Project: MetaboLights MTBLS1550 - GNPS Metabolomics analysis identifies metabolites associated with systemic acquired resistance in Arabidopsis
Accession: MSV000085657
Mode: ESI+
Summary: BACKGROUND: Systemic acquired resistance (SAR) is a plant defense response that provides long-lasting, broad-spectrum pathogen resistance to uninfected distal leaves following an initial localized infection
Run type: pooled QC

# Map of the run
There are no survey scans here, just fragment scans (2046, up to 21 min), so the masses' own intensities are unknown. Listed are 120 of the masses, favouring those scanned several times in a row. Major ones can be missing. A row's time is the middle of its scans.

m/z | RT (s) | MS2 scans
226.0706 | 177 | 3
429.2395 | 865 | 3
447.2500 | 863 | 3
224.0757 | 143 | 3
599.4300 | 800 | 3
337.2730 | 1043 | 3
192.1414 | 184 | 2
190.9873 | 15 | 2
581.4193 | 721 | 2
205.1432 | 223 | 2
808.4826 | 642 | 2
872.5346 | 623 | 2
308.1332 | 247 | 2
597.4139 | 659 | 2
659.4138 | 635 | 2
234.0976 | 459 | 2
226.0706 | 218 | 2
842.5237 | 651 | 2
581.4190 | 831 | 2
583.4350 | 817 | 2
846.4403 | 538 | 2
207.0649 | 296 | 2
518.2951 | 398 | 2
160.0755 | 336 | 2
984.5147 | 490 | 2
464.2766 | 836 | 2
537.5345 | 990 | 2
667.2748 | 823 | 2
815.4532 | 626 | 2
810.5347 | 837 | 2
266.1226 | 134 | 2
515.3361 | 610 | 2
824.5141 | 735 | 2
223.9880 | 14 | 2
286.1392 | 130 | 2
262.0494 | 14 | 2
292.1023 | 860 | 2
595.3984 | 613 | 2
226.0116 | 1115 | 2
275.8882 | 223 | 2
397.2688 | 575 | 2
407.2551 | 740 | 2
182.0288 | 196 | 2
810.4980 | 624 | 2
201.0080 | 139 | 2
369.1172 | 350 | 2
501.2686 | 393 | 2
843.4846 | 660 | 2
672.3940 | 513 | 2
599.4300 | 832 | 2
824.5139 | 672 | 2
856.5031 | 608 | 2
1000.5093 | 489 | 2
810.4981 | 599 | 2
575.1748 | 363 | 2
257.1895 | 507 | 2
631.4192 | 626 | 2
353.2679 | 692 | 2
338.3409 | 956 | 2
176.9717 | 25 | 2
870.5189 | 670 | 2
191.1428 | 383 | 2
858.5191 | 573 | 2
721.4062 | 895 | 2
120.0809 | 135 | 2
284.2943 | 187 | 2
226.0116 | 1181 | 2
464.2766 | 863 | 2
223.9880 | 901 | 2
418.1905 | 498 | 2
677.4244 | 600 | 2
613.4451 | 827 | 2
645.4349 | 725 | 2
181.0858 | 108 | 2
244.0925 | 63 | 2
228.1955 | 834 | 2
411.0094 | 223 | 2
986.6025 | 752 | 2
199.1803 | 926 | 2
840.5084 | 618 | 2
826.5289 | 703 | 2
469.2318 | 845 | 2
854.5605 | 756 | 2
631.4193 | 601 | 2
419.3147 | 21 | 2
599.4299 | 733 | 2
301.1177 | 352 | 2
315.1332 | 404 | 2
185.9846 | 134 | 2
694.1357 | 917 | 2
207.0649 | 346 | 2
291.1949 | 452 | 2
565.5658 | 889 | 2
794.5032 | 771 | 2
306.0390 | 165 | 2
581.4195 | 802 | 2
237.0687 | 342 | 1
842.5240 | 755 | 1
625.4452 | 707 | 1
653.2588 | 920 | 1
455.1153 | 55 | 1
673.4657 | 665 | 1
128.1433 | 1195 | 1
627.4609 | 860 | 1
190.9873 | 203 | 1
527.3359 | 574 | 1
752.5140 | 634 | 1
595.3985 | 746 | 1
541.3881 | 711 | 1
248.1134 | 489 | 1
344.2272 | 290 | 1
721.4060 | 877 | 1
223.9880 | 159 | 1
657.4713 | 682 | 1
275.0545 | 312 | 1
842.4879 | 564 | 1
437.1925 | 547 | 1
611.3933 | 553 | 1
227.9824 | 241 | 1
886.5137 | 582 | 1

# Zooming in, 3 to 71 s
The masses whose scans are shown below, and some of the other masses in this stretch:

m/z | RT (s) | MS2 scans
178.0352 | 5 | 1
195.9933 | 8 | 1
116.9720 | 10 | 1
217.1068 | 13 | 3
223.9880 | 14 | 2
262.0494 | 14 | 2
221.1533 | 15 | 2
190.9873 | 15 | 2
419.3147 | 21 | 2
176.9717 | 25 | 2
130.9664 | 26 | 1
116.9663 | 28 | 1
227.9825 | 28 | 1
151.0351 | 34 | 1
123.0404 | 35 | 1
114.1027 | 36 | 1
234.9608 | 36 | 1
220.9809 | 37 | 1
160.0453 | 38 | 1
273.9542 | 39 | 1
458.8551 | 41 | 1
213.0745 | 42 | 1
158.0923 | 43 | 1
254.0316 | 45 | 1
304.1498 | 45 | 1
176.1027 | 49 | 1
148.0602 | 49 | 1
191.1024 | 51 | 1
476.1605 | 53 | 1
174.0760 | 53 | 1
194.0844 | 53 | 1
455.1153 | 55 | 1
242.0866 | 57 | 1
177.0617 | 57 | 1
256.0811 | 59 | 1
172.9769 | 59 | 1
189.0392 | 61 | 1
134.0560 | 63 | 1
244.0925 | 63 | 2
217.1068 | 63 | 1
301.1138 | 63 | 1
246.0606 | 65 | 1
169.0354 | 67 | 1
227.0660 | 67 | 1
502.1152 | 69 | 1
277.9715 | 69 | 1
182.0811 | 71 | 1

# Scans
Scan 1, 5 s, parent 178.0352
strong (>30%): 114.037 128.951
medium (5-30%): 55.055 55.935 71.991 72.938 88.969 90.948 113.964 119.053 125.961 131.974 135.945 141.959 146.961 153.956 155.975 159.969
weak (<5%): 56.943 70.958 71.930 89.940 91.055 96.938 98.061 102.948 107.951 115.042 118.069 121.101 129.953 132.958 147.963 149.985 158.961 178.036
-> Likely sulforaphane, C[S+]([O-])CCCCN=C=S (C6H11NOS2, [M+H]+).
Annotated peaks: 55.055 = C4H7+; 71.991 = C2H2NS+; 114.037 = C5H8NS+ (piece *CCCCN=C=S); 119.053 = C5H11OS+ (piece *CCCC[S+](C)[O-]); 178.036 = precursor
Candidates for C6H11NOS2 [M+H]+, with the chance of each: sulforaphane, C[S+]([O-])CCCCN=C=S, p=75%; something else, p=25%

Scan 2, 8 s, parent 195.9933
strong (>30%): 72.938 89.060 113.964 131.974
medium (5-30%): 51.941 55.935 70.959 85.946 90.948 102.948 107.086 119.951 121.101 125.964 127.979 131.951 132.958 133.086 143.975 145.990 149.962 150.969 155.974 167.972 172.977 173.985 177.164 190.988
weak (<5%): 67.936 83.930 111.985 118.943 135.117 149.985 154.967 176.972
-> Reads as inorganic or metal-containing ion.

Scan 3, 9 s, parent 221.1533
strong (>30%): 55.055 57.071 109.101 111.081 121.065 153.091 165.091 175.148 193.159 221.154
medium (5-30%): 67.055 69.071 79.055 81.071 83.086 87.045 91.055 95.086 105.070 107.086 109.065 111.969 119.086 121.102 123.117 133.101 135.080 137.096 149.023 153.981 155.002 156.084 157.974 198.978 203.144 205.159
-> Ion formula C14H21O2+; adduct and structure open.
Annotated peaks: 55.055 = C4H7+; 57.071 = C4H9+; 67.055 = C5H7+; 69.071 = C5H9+; 79.055 = C6H7+; 81.071 = C6H9+; 83.086 = C6H11+; 87.045 = C4H7O2+; 91.055 = C7H7+; 95.086 = C7H11+; 105.070 = C8H9+; 107.086 = C8H11+; 109.065 = C7H9O+; 109.101 = C8H13+; 111.081 = C7H11O+; 119.086 = C9H11+; 121.065 = C8H9O+; 121.102 = C9H13+; 123.117 = C9H15+ (C5H6O2 lost); 133.101 = C10H13+ (C4H8O2 lost); 135.080 = C9H11O+ (C5H10O lost); 137.096 = C9H13O+ (C5H8O lost); 153.091 = C9H13O2+ (C5H8 lost); 165.091 = C10H13O2+ (C4H8 lost); 175.148 = C13H19+ (CH2O2 lost); 193.159 = C13H21O+ (CO lost); 203.144 = C14H19O+ (H2O lost); 221.154 = precursor

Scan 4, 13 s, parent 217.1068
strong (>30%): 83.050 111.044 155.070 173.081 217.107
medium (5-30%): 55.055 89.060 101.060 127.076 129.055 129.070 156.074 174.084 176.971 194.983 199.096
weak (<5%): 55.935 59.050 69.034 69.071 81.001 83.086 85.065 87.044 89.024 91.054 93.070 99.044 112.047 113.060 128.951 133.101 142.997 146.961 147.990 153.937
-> Ion formula C10H17O5+; adduct and structure open.
Annotated peaks: 55.055 = C4H7+; 83.050 = C5H7O+; 85.065 = C5H9O+; 87.044 = C4H7O2+; 89.060 = C4H9O2+; 101.060 = C5H9O2+; 111.044 = C6H7O2+; 127.076 = C7H11O2+ (C3H6O3 lost); 129.055 = C6H9O3+ (C4H8O2 lost); 155.070 = C8H11O3+ (C2H6O2 lost); 173.081 = C8H13O4+ (C2H4O lost); 199.096 = C10H15O4+ (H2O lost); 217.107 = precursor

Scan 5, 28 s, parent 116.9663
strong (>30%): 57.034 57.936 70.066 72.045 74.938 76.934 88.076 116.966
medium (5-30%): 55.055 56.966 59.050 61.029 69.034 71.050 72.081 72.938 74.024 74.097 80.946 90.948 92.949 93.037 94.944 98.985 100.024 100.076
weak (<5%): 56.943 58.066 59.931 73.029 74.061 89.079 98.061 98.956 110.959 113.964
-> Mass differences fit 2 H2O to 80.946. Formula: undetermined. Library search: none.

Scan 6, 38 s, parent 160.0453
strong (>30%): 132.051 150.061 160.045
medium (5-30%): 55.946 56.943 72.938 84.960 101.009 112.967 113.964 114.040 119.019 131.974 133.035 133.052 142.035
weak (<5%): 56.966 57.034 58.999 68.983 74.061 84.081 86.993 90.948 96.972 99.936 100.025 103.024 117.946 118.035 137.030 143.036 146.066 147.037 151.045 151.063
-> Mass differences fit H2O to 142.035, CO to 132.051, CH2O2 to 114.040. Formula: undetermined. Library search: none.

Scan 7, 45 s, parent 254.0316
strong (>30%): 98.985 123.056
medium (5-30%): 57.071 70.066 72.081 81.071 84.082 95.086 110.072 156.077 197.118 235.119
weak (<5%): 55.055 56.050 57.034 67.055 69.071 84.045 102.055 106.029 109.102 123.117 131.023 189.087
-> Low-mass fragments fit 123.056 C6H7N2O+, 110.072 C5H8N3+. Possible markers: 110.072 (histidine immonium). Formula: undetermined. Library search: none.

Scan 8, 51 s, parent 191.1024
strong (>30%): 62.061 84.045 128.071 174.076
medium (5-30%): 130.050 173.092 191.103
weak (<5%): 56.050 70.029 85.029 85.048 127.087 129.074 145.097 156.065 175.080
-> Tentatively n5-(2-hydroxyethyl)-l-glutamine, NC(CCC(=O)NCCO)C(=O)O (C7H14N2O4, [M+H]+). Likely class: Carboxylic acids and derivatives.
Annotated peaks: 62.061 = C2H8NO+; 84.045 = C4H6NO+; 128.071 = C6H10NO2+ (CH5NO2 lost); 130.050 = C5H8NO3+ (C2H7NO lost); 173.092 = C7H13N2O3+ (H2O lost); 174.076 = C7H12NO4+ (NH3 lost); 191.103 = precursor
Candidates for C7H14N2O4 [M+H]+, with the chance of each: n5-(2-hydroxyethyl)-l-glutamine, NC(CCC(=O)NCCO)C(=O)O, p=65%; 2-amino-5-(2-aminoethoxy)-5-oxopentanoic acid, NCCOC(=O)CCC(N)C(=O)O, p=12%; something else, p=23%

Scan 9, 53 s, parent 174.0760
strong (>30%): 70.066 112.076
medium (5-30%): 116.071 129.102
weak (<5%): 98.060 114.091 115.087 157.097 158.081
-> Appears at about the same time as scan 8, and the two masses fit one molecule, C7H14N2O4, as [M+H]+ there and [M+H-NH3]+ here. That would make the ion C7H12NO4+.
Annotated peaks: 70.066 = C4H8N+; 112.076 = C6H10NO+ (CH2O3 lost); 116.071 = C5H10NO2+ (C2H2O2 lost)

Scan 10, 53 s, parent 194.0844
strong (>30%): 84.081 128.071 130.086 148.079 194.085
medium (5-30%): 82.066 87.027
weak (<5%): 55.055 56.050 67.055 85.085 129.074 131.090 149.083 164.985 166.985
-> C7H16NO3S+; most likely C7H15NO3S as [M+H]+. No structure assigned. Likely class: Carboxylic acids and derivatives.
Annotated peaks: 82.066 = C5H8N+; 84.081 = C5H10N+; 87.027 = C4H7S+; 128.071 = C6H10NO2+; 130.086 = C6H12NO2+ (CH4OS lost); 148.079 = C6H14NOS+ (CH2O2 lost); 194.085 = precursor

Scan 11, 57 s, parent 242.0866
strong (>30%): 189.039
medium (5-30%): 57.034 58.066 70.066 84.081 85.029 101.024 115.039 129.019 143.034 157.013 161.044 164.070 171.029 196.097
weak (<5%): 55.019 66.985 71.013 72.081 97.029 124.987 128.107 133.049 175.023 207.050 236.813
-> Ion formula C7H16NO8+; adduct and structure open.
Annotated peaks: 57.034 = C3H5O+; 85.029 = C4H5O2+; 101.024 = C4H5O3+; 115.039 = C5H7O3+; 129.019 = C5H5O4+; 143.034 = C6H7O4+; 157.013 = C6H5O5+; 161.044 = C6H9O5+; 171.029 = C7H7O5+; 189.039 = C7H9O6+ (2 H2O + NH3 lost)

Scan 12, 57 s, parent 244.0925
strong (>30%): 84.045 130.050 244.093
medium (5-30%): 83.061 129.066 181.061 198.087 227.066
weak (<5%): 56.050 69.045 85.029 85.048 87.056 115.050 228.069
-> Likely gamma-Glutamyl-beta-cyanoalanine, N#CCC(NC(=O)CCC(N)C(=O)O)C(=O)O (C9H13N3O5, [M+H]+). Likely class: Carboxylic acids and derivatives.
Annotated peaks: 56.050 = C3H6N+; 83.061 = C4H7N2+; 84.045 = C4H6NO+; 115.050 = C4H7N2O2+ (piece *NC(CC#N)C(=O)O); 129.066 = C5H9N2O2+; 130.050 = C5H8NO3+ (piece *C(=O)CCC(N)C(=O)O); 181.061 = C8H9N2O3+ (CH5NO2 lost); 198.087 = C8H12N3O3+ (CH2O2 lost); 227.066 = C9H11N2O5+ (NH3 lost); 244.093 = precursor
Candidates for C9H13N3O5 [M+H]+, with the chance of each: gamma-Glutamyl-beta-cyanoalanine, N#CCC(NC(=O)CCC(N)C(=O)O)C(=O)O, p=74%; something else, p=26%

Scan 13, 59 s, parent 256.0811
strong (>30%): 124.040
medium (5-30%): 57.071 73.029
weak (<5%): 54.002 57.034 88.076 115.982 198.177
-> Likely ribosylnicotinic acid, O=C([O-])c1ccc[n+](C2OC(CO)C(O)C2O)c1 (C11H14NO6, [M]+). Likely class: Organooxygen compounds.
Annotated peaks: 57.034 = C3H5O+; 57.071 = C4H9+; 73.029 = C3H5O2+; 124.040 = C6H6NO2+ (piece *[n+]1cccc(C(=O)[O-])c1)
Candidates for C11H13NO6 [M]+, with the chance of each: ribosylnicotinic acid, O=C([O-])c1ccc[n+](C2OC(CO)C(O)C2O)c1, p=81%; something else, p=19%

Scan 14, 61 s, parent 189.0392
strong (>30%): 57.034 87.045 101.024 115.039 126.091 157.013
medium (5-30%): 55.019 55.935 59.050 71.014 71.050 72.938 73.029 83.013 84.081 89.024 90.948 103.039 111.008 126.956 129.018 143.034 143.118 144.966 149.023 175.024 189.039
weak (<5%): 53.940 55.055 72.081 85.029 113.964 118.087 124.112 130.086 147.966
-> Mass differences fit CH4O to 157.013, CH2O2 to 143.034, C2H4O2 to 129.018, C2H2O3 to 115.039. Low-mass fragments fit 129.018 C5H5O4+, 115.039 C5H7O3+, 111.008 C5H3O3+, 103.039 C4H7O3+, 101.024 C4H5O3+, 89.024 C3H5O3+, 87.045 C4H7O2+, 83.013 C4H3O2+, 71.050 C4H7O+. Formula: undetermined. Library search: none.

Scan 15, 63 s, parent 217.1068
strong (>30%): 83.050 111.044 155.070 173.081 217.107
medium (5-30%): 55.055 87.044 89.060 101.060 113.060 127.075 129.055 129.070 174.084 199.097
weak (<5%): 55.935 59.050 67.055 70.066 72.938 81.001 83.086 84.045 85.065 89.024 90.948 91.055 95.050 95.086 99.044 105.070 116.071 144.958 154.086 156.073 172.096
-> Ion formula C10H17O5+; adduct and structure open.
Annotated peaks: 55.055 = C4H7+; 83.050 = C5H7O+; 83.086 = C6H11+; 87.044 = C4H7O2+; 89.024 = C3H5O3+; 89.060 = C4H9O2+; 99.044 = C5H7O2+; 101.060 = C5H9O2+; 111.044 = C6H7O2+; 113.060 = C6H9O2+; 127.075 = C7H11O2+ (C3H6O3 lost); 129.055 = C6H9O3+ (C4H8O2 lost); 155.070 = C8H11O3+ (C2H6O2 lost); 173.081 = C8H13O4+ (C2H4O lost); 199.097 = C10H15O4+ (H2O lost); 217.107 = precursor

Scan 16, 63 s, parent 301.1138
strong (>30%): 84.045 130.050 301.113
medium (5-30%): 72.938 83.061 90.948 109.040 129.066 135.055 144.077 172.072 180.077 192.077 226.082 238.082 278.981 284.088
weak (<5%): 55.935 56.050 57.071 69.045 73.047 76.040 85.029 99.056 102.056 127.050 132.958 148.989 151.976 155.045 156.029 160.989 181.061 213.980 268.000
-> C11H17N4O6+; most likely C11H16N4O6 as [M+H]+. No structure assigned. Likely class: Carboxylic acids and derivatives.
Annotated peaks: 83.061 = C4H7N2+; 84.045 = C4H6NO+; 109.040 = C5H5N2O+; 129.066 = C5H9N2O2+; 130.050 = C5H8NO3+; 135.055 = C7H7N2O+; 144.077 = C5H10N3O2+; 172.072 = C6H10N3O3+; 180.077 = C8H10N3O2+; 192.077 = C9H10N3O2+; 226.082 = C9H12N3O4+ (C2H5NO2 lost); 238.082 = C10H12N3O4+ (CH5NO2 lost); 284.088 = C11H14N3O6+ (NH3 lost); 301.113 = precursor
Candidates for C11H16N4O6 [M+H]+, with the chance of each: N#CCC(NC(=O)CCC(N)C(=O)O)C(=O)NCC(=O)O (in silico), p=11%; something else, p=89%

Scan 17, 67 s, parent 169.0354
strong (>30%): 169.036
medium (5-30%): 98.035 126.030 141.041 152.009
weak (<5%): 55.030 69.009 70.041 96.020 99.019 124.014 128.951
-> [M+H]+ of Uric acid (C5H4N4O3); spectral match. O=c1[nH]c2[nH]c(=O)[nH]c(=O)c2[nH]1. Class: Imidazopyrimidines.
Annotated peaks: 55.030 = C2H3N2+; 69.009 = C2HN2O+; 96.020 = C3H2N3O+ (C2H3NO2 lost); 98.035 = C3H4N3O+ (C2HNO2 lost); 99.019 = C3H3N2O2+ (C2H2N2O lost); 124.014 = C4H2N3O2+ (CH3NO lost); 126.030 = C4H4N3O2+ (HNCO lost); 141.041 = C4H5N4O2+ (CO lost); 169.036 = precursor

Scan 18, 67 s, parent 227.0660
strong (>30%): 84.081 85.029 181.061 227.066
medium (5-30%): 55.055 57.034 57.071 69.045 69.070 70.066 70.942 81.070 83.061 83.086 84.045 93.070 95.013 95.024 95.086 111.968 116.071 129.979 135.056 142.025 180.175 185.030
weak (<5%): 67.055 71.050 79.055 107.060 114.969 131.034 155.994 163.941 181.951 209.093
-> Comes out with scan 12, and the two masses fit one molecule, C9H13N3O5, as [M+H]+ there and [M+H-NH3]+ here. The ion is then C9H11N2O5+.
Annotated peaks: 55.055 = C4H7+; 57.034 = C3H5O+; 69.045 = C3H5N2+; 69.070 = C5H9+; 70.066 = C4H8N+; 81.070 = C6H9+; 83.061 = C4H7N2+; 83.086 = C6H11+; 84.045 = C4H6NO+; 85.029 = C4H5O2+; 93.070 = C7H9+; 95.013 = C5H3O2+; 95.024 = C4H3N2O+; 95.086 = C7H11+; 135.056 = C7H7N2O+ (C2H4O4 lost); 181.061 = C8H9N2O3+ (CH2O2 lost); 227.066 = precursor

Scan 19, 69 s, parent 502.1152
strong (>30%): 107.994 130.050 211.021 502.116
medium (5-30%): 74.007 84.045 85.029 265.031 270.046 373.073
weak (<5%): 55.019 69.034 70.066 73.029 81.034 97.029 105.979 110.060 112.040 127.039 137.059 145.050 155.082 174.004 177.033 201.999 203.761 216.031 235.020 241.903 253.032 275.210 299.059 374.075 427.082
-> C16H28N3O11S2+; most likely C16H27N3O11S2 as [M+H]+. No structure assigned. Likely class: Carboxylic acids and derivatives.
Annotated peaks: 55.019 = C3H3O+; 69.034 = C4H5O+; 74.007 = C2H4NS+; 84.045 = C4H6NO+; 85.029 = C4H5O2+; 97.029 = C5H5O2+; 107.994 = C2H6NS2+; 112.040 = C5H6NO2+; 130.050 = C5H8NO3+; 145.050 = C6H9O4+; 373.073 = C11H21N2O8S2+; 502.116 = precursor
Candidates for C16H27N3O11S2 [M+H]+, with the chance of each: NC(CCC(=O)NC(CSSC1OC(CO)C(O)C(O)C1O)C(=O)NCC(=O)O)C(=O)O (in silico), p=22%; something else, p=78%

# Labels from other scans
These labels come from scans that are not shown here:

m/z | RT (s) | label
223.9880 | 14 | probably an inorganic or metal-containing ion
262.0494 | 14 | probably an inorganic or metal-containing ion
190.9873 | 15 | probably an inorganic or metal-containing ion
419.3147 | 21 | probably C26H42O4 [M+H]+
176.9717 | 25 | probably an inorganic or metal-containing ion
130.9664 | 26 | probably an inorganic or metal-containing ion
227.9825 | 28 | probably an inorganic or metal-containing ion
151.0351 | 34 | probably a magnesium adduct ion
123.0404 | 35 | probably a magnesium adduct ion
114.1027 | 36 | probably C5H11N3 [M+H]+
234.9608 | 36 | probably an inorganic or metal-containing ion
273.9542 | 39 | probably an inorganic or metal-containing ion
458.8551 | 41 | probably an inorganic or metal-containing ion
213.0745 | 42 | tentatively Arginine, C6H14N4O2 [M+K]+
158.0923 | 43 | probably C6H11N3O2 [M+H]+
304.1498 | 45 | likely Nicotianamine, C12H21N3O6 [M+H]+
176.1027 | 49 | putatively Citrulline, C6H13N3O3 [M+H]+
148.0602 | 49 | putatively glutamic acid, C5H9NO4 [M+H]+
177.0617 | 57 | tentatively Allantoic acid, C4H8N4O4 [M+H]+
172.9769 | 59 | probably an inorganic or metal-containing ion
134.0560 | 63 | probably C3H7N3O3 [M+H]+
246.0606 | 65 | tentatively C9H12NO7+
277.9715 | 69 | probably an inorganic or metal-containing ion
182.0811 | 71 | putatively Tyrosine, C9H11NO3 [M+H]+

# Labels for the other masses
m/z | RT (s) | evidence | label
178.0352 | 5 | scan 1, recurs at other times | likely sulforaphane, C6H11NOS2 [M+H]+ (perhaps background, or a peak's tail)
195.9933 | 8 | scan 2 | probably an inorganic or metal-containing ion
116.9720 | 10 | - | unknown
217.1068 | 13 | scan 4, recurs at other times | C10H17O5+ (perhaps background, or a peak's tail)
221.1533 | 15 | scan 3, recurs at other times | C14H21O2+ (perhaps background, or a peak's tail)
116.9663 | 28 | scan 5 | unknown
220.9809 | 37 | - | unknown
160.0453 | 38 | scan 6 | unknown
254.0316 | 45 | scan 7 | unknown
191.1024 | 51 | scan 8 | tentatively n5-(2-hydroxyethyl)-l-glutamine, C7H14N2O4 [M+H]+
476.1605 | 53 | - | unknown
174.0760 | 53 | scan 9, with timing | probably [M+H-NH3]+ of the molecule that gives 191.1024 (tentatively n5-(2-hydroxyethyl)-l-glutamine)
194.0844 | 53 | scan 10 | probably C7H15NO3S [M+H]+
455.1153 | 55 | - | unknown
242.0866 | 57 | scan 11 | C7H16NO8+
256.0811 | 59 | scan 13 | likely ribosylnicotinic acid, C11H14NO6 [M]+
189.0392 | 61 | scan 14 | unknown
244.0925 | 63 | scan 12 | likely gamma-Glutamyl-beta-cyanoalanine, C9H13N3O5 [M+H]+
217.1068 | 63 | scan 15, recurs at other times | C10H17O5+ (perhaps background, or a peak's tail)
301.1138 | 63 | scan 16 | probably C11H16N4O6 [M+H]+
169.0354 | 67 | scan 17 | putatively Uric acid, C5H4N4O3 [M+H]+
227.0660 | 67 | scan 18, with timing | probably [M+H-NH3]+ of the molecule that gives 244.0925 (likely gamma-Glutamyl-beta-cyanoalanine)
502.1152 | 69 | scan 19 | probably C16H27N3O11S2 [M+H]+

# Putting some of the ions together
- At 51 s, 2 masses probably come from one molecule, tentatively n5-(2-hydroxyethyl)-l-glutamine (C7H14N2O4): 191.1024 [M+H]+ and 174.0760 [M+H-NH3]+.
- At 63 s, 2 masses probably come from one molecule, likely gamma-Glutamyl-beta-cyanoalanine (C9H13N3O5): 244.0925 [M+H]+ and 227.0660 [M+H-NH3]+.